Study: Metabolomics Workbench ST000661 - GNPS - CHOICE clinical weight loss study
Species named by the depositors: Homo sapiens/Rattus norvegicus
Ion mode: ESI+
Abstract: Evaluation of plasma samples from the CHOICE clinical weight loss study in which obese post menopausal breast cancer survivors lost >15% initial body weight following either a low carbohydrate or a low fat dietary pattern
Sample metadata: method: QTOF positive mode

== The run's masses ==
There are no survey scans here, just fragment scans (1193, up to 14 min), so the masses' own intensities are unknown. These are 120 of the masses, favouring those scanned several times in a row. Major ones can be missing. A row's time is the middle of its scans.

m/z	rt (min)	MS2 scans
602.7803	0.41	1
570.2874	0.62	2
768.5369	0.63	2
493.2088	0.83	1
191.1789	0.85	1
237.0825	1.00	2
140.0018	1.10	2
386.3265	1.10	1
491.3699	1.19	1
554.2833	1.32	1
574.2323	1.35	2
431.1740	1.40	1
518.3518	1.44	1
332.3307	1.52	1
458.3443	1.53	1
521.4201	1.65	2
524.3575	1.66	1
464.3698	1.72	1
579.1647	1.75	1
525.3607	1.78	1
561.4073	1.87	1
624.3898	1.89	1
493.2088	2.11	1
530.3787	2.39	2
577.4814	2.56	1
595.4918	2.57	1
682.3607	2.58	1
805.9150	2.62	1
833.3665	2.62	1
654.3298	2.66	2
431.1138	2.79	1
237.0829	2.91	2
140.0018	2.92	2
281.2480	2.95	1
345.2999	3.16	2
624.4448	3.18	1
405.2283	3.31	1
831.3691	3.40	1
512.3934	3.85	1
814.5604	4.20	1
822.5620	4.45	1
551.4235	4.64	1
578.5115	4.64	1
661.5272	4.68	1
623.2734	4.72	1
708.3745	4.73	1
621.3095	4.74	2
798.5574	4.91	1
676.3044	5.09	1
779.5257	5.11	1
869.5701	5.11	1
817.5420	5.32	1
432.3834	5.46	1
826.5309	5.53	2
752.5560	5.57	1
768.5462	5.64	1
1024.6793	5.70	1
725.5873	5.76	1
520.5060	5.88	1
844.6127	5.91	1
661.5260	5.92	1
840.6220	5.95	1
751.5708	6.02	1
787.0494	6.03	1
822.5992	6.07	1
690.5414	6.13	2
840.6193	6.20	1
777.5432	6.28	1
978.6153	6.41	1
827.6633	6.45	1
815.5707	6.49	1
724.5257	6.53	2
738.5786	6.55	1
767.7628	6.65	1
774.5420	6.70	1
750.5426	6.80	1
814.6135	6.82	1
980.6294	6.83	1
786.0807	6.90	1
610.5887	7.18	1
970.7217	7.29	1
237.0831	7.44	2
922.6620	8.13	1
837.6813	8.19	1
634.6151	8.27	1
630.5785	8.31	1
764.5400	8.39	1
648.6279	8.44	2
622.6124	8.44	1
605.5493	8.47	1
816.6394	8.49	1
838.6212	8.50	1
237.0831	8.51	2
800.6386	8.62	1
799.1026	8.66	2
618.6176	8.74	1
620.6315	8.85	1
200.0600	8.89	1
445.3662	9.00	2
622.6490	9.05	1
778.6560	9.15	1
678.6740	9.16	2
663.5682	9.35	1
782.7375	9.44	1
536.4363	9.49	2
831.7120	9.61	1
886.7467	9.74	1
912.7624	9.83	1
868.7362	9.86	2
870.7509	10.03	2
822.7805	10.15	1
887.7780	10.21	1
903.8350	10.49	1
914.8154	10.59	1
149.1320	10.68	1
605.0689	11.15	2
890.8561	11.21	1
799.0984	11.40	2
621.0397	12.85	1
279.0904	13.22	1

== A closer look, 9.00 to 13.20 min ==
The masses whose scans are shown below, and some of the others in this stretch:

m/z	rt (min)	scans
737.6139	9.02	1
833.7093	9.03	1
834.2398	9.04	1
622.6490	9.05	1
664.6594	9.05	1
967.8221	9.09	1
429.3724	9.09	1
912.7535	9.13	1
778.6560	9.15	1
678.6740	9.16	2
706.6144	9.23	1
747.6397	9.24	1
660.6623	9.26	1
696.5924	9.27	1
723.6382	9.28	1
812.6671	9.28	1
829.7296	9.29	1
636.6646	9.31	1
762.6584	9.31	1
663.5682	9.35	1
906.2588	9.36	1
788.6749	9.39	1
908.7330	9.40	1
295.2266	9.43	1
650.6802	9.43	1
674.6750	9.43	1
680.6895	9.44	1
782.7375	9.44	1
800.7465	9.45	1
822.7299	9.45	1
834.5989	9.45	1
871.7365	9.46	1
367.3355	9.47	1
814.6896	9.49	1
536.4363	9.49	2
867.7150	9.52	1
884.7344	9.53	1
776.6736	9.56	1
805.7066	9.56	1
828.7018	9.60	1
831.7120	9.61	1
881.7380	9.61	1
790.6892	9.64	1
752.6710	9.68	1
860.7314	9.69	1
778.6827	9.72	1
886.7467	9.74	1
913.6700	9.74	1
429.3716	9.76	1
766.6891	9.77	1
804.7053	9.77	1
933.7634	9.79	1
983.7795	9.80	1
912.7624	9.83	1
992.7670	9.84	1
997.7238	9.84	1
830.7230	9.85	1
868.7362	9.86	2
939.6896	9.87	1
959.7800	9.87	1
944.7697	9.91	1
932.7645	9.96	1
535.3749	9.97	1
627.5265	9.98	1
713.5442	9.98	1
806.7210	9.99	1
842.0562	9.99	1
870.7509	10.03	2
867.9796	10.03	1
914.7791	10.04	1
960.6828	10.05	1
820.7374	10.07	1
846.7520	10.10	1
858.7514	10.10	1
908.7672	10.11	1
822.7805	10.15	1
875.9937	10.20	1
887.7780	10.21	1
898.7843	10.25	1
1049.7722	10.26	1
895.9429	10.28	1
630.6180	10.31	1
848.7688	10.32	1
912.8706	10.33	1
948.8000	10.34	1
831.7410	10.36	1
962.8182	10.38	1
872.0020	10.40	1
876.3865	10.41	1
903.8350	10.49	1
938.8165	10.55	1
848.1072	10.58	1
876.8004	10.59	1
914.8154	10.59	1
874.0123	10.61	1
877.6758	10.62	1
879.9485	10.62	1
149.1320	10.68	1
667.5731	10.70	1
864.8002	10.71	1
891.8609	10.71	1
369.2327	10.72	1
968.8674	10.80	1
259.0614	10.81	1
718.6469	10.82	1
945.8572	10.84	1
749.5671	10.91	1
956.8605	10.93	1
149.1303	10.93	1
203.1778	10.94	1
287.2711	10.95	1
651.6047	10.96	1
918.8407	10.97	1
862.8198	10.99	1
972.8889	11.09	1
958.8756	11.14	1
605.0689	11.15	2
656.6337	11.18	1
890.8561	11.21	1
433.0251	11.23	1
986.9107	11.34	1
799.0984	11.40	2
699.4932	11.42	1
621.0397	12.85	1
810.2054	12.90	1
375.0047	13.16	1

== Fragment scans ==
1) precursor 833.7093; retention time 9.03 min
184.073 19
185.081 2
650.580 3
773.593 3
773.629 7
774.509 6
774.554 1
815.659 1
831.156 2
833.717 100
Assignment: Likely the lipid PC O-39:1 (C47H94NO7P, [M+NH4]+). Estimated probability 0.80.
Peak formulas, by exact mass:
833.717 C47H98N2O7P+ (precursor)
185.081 C9H13O4+
184.073 C5H15NO4P+

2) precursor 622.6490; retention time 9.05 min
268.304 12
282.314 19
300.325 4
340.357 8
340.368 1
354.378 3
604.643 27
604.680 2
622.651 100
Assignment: Likely formula C41H83NO2 ([M+H]+, ion C41H84NO2+). This scan alone may not settle the call. Estimated probability 0.92.
Structure candidates for C41H83NO2 [M+H]+, most likely first:
CCCCCCCCCCCCCCCCCCCCCCC(=O)NC(C)C(O)CCCCCCCCCCCCCCC (in silico): 0.17
something else: 0.83
Peak formulas, by exact mass:
622.651 C41H84NO2+ (precursor)
604.643 C41H82NO+ (loss of H2O)
340.357 C22H46NO+
300.325 C19H42NO+

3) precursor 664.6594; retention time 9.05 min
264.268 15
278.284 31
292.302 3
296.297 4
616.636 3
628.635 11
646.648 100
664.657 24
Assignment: Likely formula C43H85NO3 ([M+H]+, ion C43H86NO3+). Estimated probability 0.99. Class: Sphingolipids.
Peak formulas, by exact mass:
664.657 C43H86NO3+ (precursor)
646.648 C43H84NO2+ (loss of H2O)
278.284 C19H36N+
264.268 C18H34N+

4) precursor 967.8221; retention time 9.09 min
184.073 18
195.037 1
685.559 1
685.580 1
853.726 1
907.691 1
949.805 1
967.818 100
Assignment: [M+H]+ of C57H111N2O7P; a weak lead is CCCCCCCCC=CCCCCCC(=O)OC(C=CCCCCCCCCCCCC)C(COP(=O)([O-])OCC[N+](C)(C)C)NC(=O)CCCCCCCCCCCCCCCCCC or something close to it. Estimated probability 0.50.
Peak formulas, by exact mass:
967.818 C57H112N2O7P+ (precursor)
184.073 C5H15NO4P+

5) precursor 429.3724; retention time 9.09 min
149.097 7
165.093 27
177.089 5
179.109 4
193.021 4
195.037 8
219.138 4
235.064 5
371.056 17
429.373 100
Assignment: The ion is C29H49O2+. This scan alone may not settle the call.

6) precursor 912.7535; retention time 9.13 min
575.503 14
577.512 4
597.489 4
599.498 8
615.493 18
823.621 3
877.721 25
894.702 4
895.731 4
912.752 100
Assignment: Ion formula probably C57H100NO7+. Estimated probability 0.88. Class: Glycerolipids. The selected precursor is its M+2 isotope peak.

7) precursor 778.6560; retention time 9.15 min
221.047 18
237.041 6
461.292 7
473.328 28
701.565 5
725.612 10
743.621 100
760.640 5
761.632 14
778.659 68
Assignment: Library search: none. No formula scored well. Mass differences fit NH3 to 761.632, H2O + NH3 to 743.621.

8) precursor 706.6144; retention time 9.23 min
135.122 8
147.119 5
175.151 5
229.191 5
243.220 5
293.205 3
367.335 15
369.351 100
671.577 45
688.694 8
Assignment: Lipid CE 20:4;O (C47H76O3, [M+NH4]+); chains and positions are not fixed. Estimated probability 0.95.
Peak formulas, by exact mass:
671.577 C47H75O2+ (loss of H2O + NH3)
369.351 C27H45+
367.335 C27H43+

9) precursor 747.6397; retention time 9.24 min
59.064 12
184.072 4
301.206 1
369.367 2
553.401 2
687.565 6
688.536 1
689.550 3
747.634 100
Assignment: Ion formula probably C42H88N2O6P+. This scan alone may not settle the call.

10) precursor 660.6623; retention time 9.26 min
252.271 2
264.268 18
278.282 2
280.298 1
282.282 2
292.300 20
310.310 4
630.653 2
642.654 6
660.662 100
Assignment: The ion is C44H86NO2+. Estimated probability 0.97. Class: Sphingolipids.
Peak formulas, by exact mass:
660.662 C44H86NO2+ (precursor)
642.654 C44H84NO+ (loss of H2O)
630.653 C43H84NO+ (loss of CH2O)
310.310 C20H40NO+
292.300 C20H38N+
264.268 C18H34N+

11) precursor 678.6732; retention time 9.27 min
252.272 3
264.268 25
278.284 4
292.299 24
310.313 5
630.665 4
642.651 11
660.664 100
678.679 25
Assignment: Tentatively the lipid Cer 44:1;O2 (C44H87NO3, [M+H]+). Estimated probability 0.66.
Peak formulas, by exact mass:
678.679 C44H88NO3+ (precursor)
660.664 C44H86NO2+ (loss of H2O)
292.299 C20H38N+
278.284 C19H36N+
264.268 C18H34N+

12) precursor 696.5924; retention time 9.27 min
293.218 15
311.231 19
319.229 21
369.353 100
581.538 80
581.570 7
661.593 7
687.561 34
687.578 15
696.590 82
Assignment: The ion is C45H78NO4+. Estimated probability 0.94. Class: Steroids and steroid derivatives. This scan alone may not settle the call.
Peak formulas, by exact mass:
696.590 C45H78NO4+ (precursor)
369.353 C27H45+
319.229 C20H31O3+

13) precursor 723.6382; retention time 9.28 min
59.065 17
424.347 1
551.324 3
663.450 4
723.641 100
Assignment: Ion formula probably C47H83N2O3+. This ion alone may not settle the call.

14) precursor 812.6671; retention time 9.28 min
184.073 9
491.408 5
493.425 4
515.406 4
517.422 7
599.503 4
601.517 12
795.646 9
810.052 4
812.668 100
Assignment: Ion formula probably C46H91N3O6P+. This scan alone may not settle the call.

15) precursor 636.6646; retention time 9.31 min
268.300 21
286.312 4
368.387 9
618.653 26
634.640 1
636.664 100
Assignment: [M+H]+ of C42H85NO2; a weak lead is N-[(2S,3R)-3-hydroxyoctadecan-2-yl]tetracosanamide, CCCCCCCCCCCCCCCCCCCCCCCC(=O)NC(C)C(O)CCCCCCCCCCCCCCC or something close to it. Estimated probability 0.53.
Peak formulas, by exact mass:
636.664 C42H86NO2+ (precursor)
618.653 C42H84NO+ (loss of H2O)
286.312 C18H40NO+
268.300 C18H38N+

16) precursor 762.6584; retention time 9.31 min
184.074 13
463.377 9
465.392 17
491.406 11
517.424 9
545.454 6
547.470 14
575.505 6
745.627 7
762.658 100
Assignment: Lipid: TG 44:3 (C47H84O6, [M+NH4]+).
Peak formulas, by exact mass:
762.658 C47H88NO6+ (precursor)
575.505 C37H67O4+ (loss of C10H21NO2)
547.470 C35H63O4+
545.454 C35H61O4+
517.424 C33H57O4+
465.392 C29H53O4+
463.377 C29H51O4+

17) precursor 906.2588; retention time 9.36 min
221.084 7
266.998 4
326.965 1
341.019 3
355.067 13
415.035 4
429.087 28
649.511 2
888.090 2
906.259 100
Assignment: Reads as siloxane background ion. Estimated probability 0.95.

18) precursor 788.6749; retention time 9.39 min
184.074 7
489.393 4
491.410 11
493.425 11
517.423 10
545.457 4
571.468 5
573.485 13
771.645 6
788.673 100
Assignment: [M+NH4]+ of TG 46:4, C49H86O6 (rule-based lipid annotation).
Peak formulas, by exact mass:
788.673 C49H90NO6+ (precursor)
573.485 C37H65O4+
545.457 C35H61O4+
517.423 C33H57O4+
493.425 C31H57O4+
491.410 C31H55O4+
489.393 C31H53O4+

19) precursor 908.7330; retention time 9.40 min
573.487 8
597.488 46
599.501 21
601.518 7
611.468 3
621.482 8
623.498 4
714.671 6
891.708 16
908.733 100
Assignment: Likely formula C57H94O7 ([M+NH4]+, ion C57H98NO7+). Estimated probability 0.96.
Peak formulas, by exact mass:
908.733 C57H98NO7+ (precursor)
891.708 C57H95O7+ (loss of NH3)
611.468 C39H63O5+
601.518 C39H69O4+
599.501 C39H67O4+
597.488 C39H65O4+
573.487 C37H65O4+

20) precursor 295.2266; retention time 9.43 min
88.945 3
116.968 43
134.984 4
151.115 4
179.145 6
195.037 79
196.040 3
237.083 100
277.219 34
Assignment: Ion formula probably C18H31O3+. This ion alone may not settle the call. Some main peaks are unassigned, so the spectrum may be mixed.

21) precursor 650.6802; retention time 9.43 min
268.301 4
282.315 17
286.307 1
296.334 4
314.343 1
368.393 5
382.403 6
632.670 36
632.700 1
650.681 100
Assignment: Likely formula C43H87NO2 ([M+H]+, ion C43H88NO2+). Estimated probability 0.92. Class: Sphingolipids.
Structure candidates for C43H87NO2 [M+H]+, most likely first:
CCCCCCCCCCCCCCCCCCCCCCCC(=O)NC(CC)C(O)CCCCCCCCCCCCCCC (in silico): 0.08
CCCCCCCCCCCCCCCCCCCCCCCC(=O)NC(C)C(O)CCCCCCCCCCCCCCCC (in silico): 0.07
something else: 0.85
Peak formulas, by exact mass:
650.681 C43H88NO2+ (precursor)
632.670 C43H86NO+ (loss of H2O)
382.403 C25H52NO+
282.315 C19H40N+
268.301 C18H38N+

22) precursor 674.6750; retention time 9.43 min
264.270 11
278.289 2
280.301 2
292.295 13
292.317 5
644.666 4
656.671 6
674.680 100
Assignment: The ion is C45H88NO2+.

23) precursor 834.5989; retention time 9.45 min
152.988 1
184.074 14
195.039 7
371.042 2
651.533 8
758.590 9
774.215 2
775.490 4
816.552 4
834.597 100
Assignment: phosphatidylcholine; PC 40:6; C48H84NO8P; [M+H]+.
Peak formulas, by exact mass:
834.597 C48H85NO8P+ (precursor)
184.074 C5H15NO4P+

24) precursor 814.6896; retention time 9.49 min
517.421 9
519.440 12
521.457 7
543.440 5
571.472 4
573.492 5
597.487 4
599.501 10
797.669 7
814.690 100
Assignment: Lipid: TG 48:5 (C51H88O6, [M+NH4]+). Sum composition; the individual chains are not resolved.
Peak formulas, by exact mass:
814.690 C51H92NO6+ (precursor)
797.669 C51H89O6+ (loss of NH3)
599.501 C39H67O4+
597.487 C39H65O4+
571.472 C37H63O4+
543.440 C35H59O4+
521.457 C33H61O4+
519.440 C33H59O4+

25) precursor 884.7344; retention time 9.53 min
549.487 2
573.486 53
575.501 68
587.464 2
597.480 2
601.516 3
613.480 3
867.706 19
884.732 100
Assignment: Ion formula probably C55H98NO7+.
Peak formulas, by exact mass:
884.732 C55H98NO7+ (precursor)
867.706 C55H95O7+ (loss of NH3)
575.501 C37H67O4+
573.486 C37H65O4+

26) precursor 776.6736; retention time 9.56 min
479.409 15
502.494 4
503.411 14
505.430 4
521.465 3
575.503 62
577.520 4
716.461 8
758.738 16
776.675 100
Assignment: [M+NH4]+ of TG 45:3, C48H86O6 (rule-based lipid annotation). Sum composition; the individual chains are not resolved.
Peak formulas, by exact mass:
776.675 C48H90NO6+ (precursor)
577.520 C37H69O4+ (loss of C11H21NO2)
575.503 C37H67O4+
503.411 C32H55O4+
479.409 C30H55O4+

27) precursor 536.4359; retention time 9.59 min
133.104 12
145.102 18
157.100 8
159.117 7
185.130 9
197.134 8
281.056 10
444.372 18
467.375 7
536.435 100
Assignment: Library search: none. No formula scored well. Small ions: 159.117 C12H15+, 145.102 C11H13+.

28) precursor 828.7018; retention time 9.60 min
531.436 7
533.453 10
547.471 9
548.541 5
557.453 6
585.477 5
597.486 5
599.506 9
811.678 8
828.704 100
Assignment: Precursor ion composition C52H94NO6+; no structure assigned.
Peak formulas, by exact mass:
828.704 C52H94NO6+ (precursor)
811.678 C52H91O6+ (loss of NH3)
599.506 C39H67O4+
597.486 C39H65O4+
585.477 C37H63NO4+•
548.541 C36H70NO2+
547.471 C35H63O4+

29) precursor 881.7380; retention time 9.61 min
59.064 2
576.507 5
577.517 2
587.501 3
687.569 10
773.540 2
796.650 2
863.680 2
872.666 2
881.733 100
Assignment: Ion formula probably C55H97N2O6+. This ion alone may not settle the call. Estimated probability 0.79.
Peak formulas, by exact mass:
881.733 C55H97N2O6+ (precursor)
687.569 C42H75N2O5+ (loss of C13H22O)

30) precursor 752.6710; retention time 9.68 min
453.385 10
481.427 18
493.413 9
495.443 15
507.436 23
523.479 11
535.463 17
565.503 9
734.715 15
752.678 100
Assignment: The ion is C46H90NO6+.

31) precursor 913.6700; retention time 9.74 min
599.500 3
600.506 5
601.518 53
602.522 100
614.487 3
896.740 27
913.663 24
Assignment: Ion formula probably C57H94KO6+.
Peak formulas, by exact mass:
913.663 C57H94KO6+ (precursor)
602.522 C41H71K+•
601.518 C39H69O4+

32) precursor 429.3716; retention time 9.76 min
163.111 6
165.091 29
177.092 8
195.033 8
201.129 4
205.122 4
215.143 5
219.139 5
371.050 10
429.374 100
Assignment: Likely formula C29H48O2 ([M+H]+, ion C29H49O2+). Estimated probability 0.79. Class: Prenol lipids.
Structure candidates for C29H48O2 [M+H]+, most likely first:
Cc1c(C)c2c(c(C)c1O)CCC(C)(C=CCC(C)CCCC(C)CCCC(C)C)O2: 0.25
C=C(C)C(CCC(C)CCCC(C)C)CCC1(C)CCc2c(C)c(O)c(C)c(C)c2O1: 0.03
something else: 0.72
Peak formulas, by exact mass:
429.374 C29H49O2+ (precursor)
219.139 C14H19O2+
215.143 C15H19O+
205.122 C13H17O2+
177.092 C11H13O2+
165.091 C10H13O2+

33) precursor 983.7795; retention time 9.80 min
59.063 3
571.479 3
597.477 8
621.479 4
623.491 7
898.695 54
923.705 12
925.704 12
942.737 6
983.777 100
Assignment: Ion formula probably C63H103N2O6+. This ion alone may not settle the call. Estimated probability 0.79.
Peak formulas, by exact mass:
983.777 C63H103N2O6+ (precursor)
925.704 C59H93N2O6+ (loss of C4H10)
923.705 C60H93NO6+•
898.695 C58H92NO6+ (loss of C5H11N)
621.479 C43H61N2O+
597.477 C41H61N2O+

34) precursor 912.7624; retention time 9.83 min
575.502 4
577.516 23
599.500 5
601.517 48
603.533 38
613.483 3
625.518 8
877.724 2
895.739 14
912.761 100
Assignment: Ion formula probably C57H102NO7+.
Peak formulas, by exact mass:
912.761 C57H102NO7+ (precursor)
895.739 C57H99O7+ (loss of NH3)
625.518 C41H69O4+
613.483 C39H65O5+
603.533 C39H71O4+
601.517 C39H69O4+
575.502 C37H67O4+

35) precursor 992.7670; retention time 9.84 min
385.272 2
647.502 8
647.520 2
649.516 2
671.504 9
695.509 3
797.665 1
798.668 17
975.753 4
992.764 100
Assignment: Lipid: TG 62:14 (C65H98O6, [M+NH4]+). Sum composition; the individual chains are not resolved.
Peak formulas, by exact mass:
992.764 C65H102NO6+ (precursor)
798.668 C58H86O+•
695.509 C43H69NO6+•
671.504 C45H67O4+
649.516 C43H69O4+
647.520 C47H67O+
647.502 C43H67O4+

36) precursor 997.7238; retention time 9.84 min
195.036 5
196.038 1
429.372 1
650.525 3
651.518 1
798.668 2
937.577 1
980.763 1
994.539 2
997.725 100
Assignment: Appears at about the same time as scan 35, and together they fit one molecule, C65H98O6, as [M+NH4]+ there and [M+Na]+ here. That would make the ion C65H98NaO6+.

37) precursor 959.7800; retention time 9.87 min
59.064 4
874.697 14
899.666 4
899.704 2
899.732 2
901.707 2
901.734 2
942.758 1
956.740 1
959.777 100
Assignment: Ion formula probably C61H103N2O6+. This ion alone may not settle the call.

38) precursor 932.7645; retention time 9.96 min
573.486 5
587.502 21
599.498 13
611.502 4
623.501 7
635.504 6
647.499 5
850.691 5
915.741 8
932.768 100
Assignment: The ion is C60H102NO6+. Estimated probability 0.96.
Peak formulas, by exact mass:
932.768 C60H102NO6+ (precursor)
915.741 C60H99O6+ (loss of NH3)
850.691 C54H92NO6+ (loss of C6H10)
635.504 C42H67O4+
623.501 C41H67O4+
611.502 C40H67O4+
587.502 C38H67O4+
573.486 C37H65O4+

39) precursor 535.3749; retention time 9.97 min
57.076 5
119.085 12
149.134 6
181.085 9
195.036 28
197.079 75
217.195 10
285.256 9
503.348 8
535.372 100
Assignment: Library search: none. No formula scored well. Mass differences fit CH4O to 503.348. Small ions: 119.085 C9H11+.

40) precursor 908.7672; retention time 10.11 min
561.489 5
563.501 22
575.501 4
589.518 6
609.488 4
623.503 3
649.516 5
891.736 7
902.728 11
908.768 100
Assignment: The ion is C58H102NO6+. Estimated probability 0.98. Class: Glycerolipids.
Peak formulas, by exact mass:
908.768 C58H102NO6+ (precursor)
623.503 C41H67O4+
609.488 C40H65O4+
589.518 C38H69O4+
575.501 C37H67O4+
563.501 C36H67O4+
561.489 C36H65O4+

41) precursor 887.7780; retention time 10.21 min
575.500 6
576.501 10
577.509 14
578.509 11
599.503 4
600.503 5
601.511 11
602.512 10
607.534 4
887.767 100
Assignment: Ion formula probably C55H103N2O6+. This ion alone may not settle the call. Estimated probability 0.74.
Peak formulas, by exact mass:
602.512 C38H68NO4+
577.509 C36H67NO4+•
576.501 C36H66NO4+
575.500 C32H67N2O6+

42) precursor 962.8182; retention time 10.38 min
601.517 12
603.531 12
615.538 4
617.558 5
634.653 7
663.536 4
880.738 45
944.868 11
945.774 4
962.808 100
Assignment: The ion is C62H108NO6+. Estimated probability 0.94. Class: Glycerolipids.
Peak formulas, by exact mass:
962.808 C62H108NO6+ (precursor)
880.738 C56H98NO6+ (loss of C6H10)
663.536 C44H71O4+
634.653 C42H84NO2+
601.517 C39H69O4+

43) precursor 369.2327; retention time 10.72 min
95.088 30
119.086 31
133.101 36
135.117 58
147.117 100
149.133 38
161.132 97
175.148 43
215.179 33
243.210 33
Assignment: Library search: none. Ranked ion formulas (unconfirmed): C25H34Cl+, score 0.21. Small ions: 161.132 C12H17+, 149.133 C11H17+, 147.117 C11H15+, 135.117 C10H15+, 133.101 C10H13+, 119.086 C9H11+.

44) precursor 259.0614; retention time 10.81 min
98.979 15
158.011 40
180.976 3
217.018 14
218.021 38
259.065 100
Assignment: Reads as iron adduct ion (FeC13H17NO+). Estimated probability 0.67.

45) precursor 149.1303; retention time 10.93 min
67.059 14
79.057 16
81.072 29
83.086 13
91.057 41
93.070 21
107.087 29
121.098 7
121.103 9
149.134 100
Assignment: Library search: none. No formula scored well. Small ions: 83.086 C6H11+.

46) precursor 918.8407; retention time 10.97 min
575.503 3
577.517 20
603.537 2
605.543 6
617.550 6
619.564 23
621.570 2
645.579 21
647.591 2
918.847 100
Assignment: Ion formula probably C58H112NO6+.
Peak formulas, by exact mass:
918.847 C58H112NO6+ (precursor)
645.579 C42H77O4+
619.564 C40H75O4+
617.550 C40H73O4+
603.537 C39H71O4+
577.517 C37H69O4+
575.503 C37H67O4+

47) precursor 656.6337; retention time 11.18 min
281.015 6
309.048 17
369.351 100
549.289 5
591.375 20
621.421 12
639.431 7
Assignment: CE 17:0, C44H78O2, [M+NH4]+; cholesteryl ester by its class-specific fragments.
Peak formulas, by exact mass:
369.351 C27H45+

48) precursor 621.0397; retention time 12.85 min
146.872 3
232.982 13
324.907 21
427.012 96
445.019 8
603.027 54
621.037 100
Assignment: Level 4: C14H15F2N8O16P | [M+H]+.
Peak formulas, by exact mass:
621.037 C14H16F2N8O16P+ (precursor)
603.027 C14H14F2N8O15P+ (loss of H2O)

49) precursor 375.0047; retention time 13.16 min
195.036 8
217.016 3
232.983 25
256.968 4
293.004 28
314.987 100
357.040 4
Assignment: Reads as inorganic or metal-containing ion. Estimated probability 0.80.

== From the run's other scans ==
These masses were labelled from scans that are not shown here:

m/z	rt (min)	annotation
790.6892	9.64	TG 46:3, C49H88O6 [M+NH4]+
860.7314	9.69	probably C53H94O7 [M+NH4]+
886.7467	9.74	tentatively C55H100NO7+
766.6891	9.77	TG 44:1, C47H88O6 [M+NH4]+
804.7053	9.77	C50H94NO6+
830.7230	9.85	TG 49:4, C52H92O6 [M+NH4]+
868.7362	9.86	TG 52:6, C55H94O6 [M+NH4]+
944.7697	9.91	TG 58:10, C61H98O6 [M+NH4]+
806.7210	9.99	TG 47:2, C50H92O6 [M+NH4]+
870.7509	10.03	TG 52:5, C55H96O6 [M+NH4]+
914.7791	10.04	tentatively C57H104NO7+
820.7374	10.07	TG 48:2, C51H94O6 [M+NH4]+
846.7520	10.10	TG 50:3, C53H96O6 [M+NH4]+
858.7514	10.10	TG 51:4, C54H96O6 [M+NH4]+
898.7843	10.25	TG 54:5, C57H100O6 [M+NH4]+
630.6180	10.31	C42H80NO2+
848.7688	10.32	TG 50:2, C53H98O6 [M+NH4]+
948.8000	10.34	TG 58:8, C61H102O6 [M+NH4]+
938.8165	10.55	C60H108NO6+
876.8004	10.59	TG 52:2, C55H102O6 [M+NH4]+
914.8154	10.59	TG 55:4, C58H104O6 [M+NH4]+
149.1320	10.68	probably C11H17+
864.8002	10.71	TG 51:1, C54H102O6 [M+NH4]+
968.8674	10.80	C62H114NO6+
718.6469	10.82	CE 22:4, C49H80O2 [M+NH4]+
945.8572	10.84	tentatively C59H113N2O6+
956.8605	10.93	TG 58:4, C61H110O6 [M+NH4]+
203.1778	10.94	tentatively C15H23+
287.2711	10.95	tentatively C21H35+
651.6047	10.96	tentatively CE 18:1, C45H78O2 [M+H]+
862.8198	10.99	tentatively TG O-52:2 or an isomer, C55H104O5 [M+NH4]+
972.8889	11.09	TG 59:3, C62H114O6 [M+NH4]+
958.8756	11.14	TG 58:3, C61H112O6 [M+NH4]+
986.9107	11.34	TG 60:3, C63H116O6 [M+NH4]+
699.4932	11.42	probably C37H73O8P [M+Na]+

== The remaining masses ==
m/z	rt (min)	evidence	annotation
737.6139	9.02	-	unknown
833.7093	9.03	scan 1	likely PC O-39:1, C47H94NO7P [M+NH4]+
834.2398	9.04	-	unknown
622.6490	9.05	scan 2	probably C41H83NO2 [M+H]+
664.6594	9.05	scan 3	probably C43H85NO3 [M+H]+
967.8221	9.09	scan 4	tentatively CCCCCCCCC=CCCCCCC(=O)OC(C=CCCCCCCCCCCCC)C(COP(=O)([O-])OCC[N+](C)(C)C)NC(=O)CCCCCCCCCCCCCCCCCC or an isomer, C57H111N2O7P [M+H]+
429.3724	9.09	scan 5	probably C29H49O2+
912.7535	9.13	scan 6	perhaps an isotope peak of C57H100NO7+
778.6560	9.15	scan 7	unknown
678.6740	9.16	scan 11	tentatively Cer 44:1;O2, C44H87NO3 [M+H]+
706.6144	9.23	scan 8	CE 20:4;O, C47H76O3 [M+NH4]+
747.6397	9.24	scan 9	tentatively C42H88N2O6P+
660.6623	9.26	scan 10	C44H86NO2+
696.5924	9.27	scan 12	probably C45H78NO4+
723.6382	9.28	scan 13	tentatively C47H83N2O3+
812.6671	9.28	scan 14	tentatively C46H91N3O6P+
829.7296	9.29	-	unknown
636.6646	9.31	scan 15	tentatively N-[(2S,3R)-3-hydroxyoctadecan-2-yl]tetracosanamide or an isomer, C42H85NO2 [M+H]+
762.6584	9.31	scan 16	TG 44:3, C47H84O6 [M+NH4]+
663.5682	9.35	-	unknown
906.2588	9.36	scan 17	probably a siloxane background ion
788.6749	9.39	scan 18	TG 46:4, C49H86O6 [M+NH4]+
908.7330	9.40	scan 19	probably C57H94O7 [M+NH4]+
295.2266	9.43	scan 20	tentatively C18H31O3+ (the spectrum may be mixed)
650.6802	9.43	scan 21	probably C43H87NO2 [M+H]+
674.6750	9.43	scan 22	probably C45H88NO2+
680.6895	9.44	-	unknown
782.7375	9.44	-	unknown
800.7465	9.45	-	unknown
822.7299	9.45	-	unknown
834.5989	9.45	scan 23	PC 40:6, C48H84NO8P [M+H]+
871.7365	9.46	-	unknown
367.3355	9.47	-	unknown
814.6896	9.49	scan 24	TG 48:5, C51H88O6 [M+NH4]+
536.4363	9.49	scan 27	unknown
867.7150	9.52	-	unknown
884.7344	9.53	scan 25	tentatively C55H98NO7+
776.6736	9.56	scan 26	TG 45:3, C48H86O6 [M+NH4]+
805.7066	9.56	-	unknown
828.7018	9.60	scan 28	C52H94NO6+
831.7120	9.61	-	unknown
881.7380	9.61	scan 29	tentatively C55H97N2O6+
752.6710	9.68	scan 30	probably C46H90NO6+
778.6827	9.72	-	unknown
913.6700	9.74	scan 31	tentatively C57H94KO6+
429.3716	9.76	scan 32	probably C29H48O2 [M+H]+
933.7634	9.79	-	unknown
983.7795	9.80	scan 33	tentatively C63H103N2O6+
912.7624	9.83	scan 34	tentatively C57H102NO7+
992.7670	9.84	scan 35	TG 62:14, C65H98O6 [M+NH4]+
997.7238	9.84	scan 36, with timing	probably [M+Na]+ of the molecule that gives 992.7670 (TG 62:14)
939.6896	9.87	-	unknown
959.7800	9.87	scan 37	tentatively C61H103N2O6+
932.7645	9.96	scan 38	C60H102NO6+
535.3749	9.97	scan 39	unknown
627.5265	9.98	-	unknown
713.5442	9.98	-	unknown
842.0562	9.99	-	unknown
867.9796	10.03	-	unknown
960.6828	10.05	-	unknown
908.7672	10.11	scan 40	C58H102NO6+
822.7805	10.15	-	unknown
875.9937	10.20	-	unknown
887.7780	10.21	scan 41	tentatively C55H103N2O6+
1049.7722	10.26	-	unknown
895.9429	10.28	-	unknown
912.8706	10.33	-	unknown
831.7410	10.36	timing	probably [M+H]+ of the molecule that gives 848.7688 (TG 50:2)
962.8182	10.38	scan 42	C62H108NO6+
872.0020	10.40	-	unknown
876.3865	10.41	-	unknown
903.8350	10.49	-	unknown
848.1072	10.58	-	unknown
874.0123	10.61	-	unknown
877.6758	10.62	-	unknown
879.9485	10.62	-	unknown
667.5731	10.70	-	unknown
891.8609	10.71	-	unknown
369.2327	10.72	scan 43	unknown
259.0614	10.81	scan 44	probably an iron adduct ion
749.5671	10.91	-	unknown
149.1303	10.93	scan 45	unknown
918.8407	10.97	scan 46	tentatively C58H112NO6+
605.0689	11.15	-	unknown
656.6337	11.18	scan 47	CE 17:0, C44H78O2 [M+NH4]+
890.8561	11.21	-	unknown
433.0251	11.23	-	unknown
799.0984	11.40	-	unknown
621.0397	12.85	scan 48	probably C14H15F2N8O16P [M+H]+
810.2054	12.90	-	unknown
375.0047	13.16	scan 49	probably an inorganic or metal-containing ion

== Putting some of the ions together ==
- At 9.84 min, 2 masses probably come from one molecule, TG 62:14 (C65H98O6): 992.7670 [M+NH4]+ and 997.7238 [M+Na]+.
- At 10.32 min, 2 masses probably come from one molecule, TG 50:2 (C53H98O6): 848.7688 [M+NH4]+ and 831.7410 [M+H]+.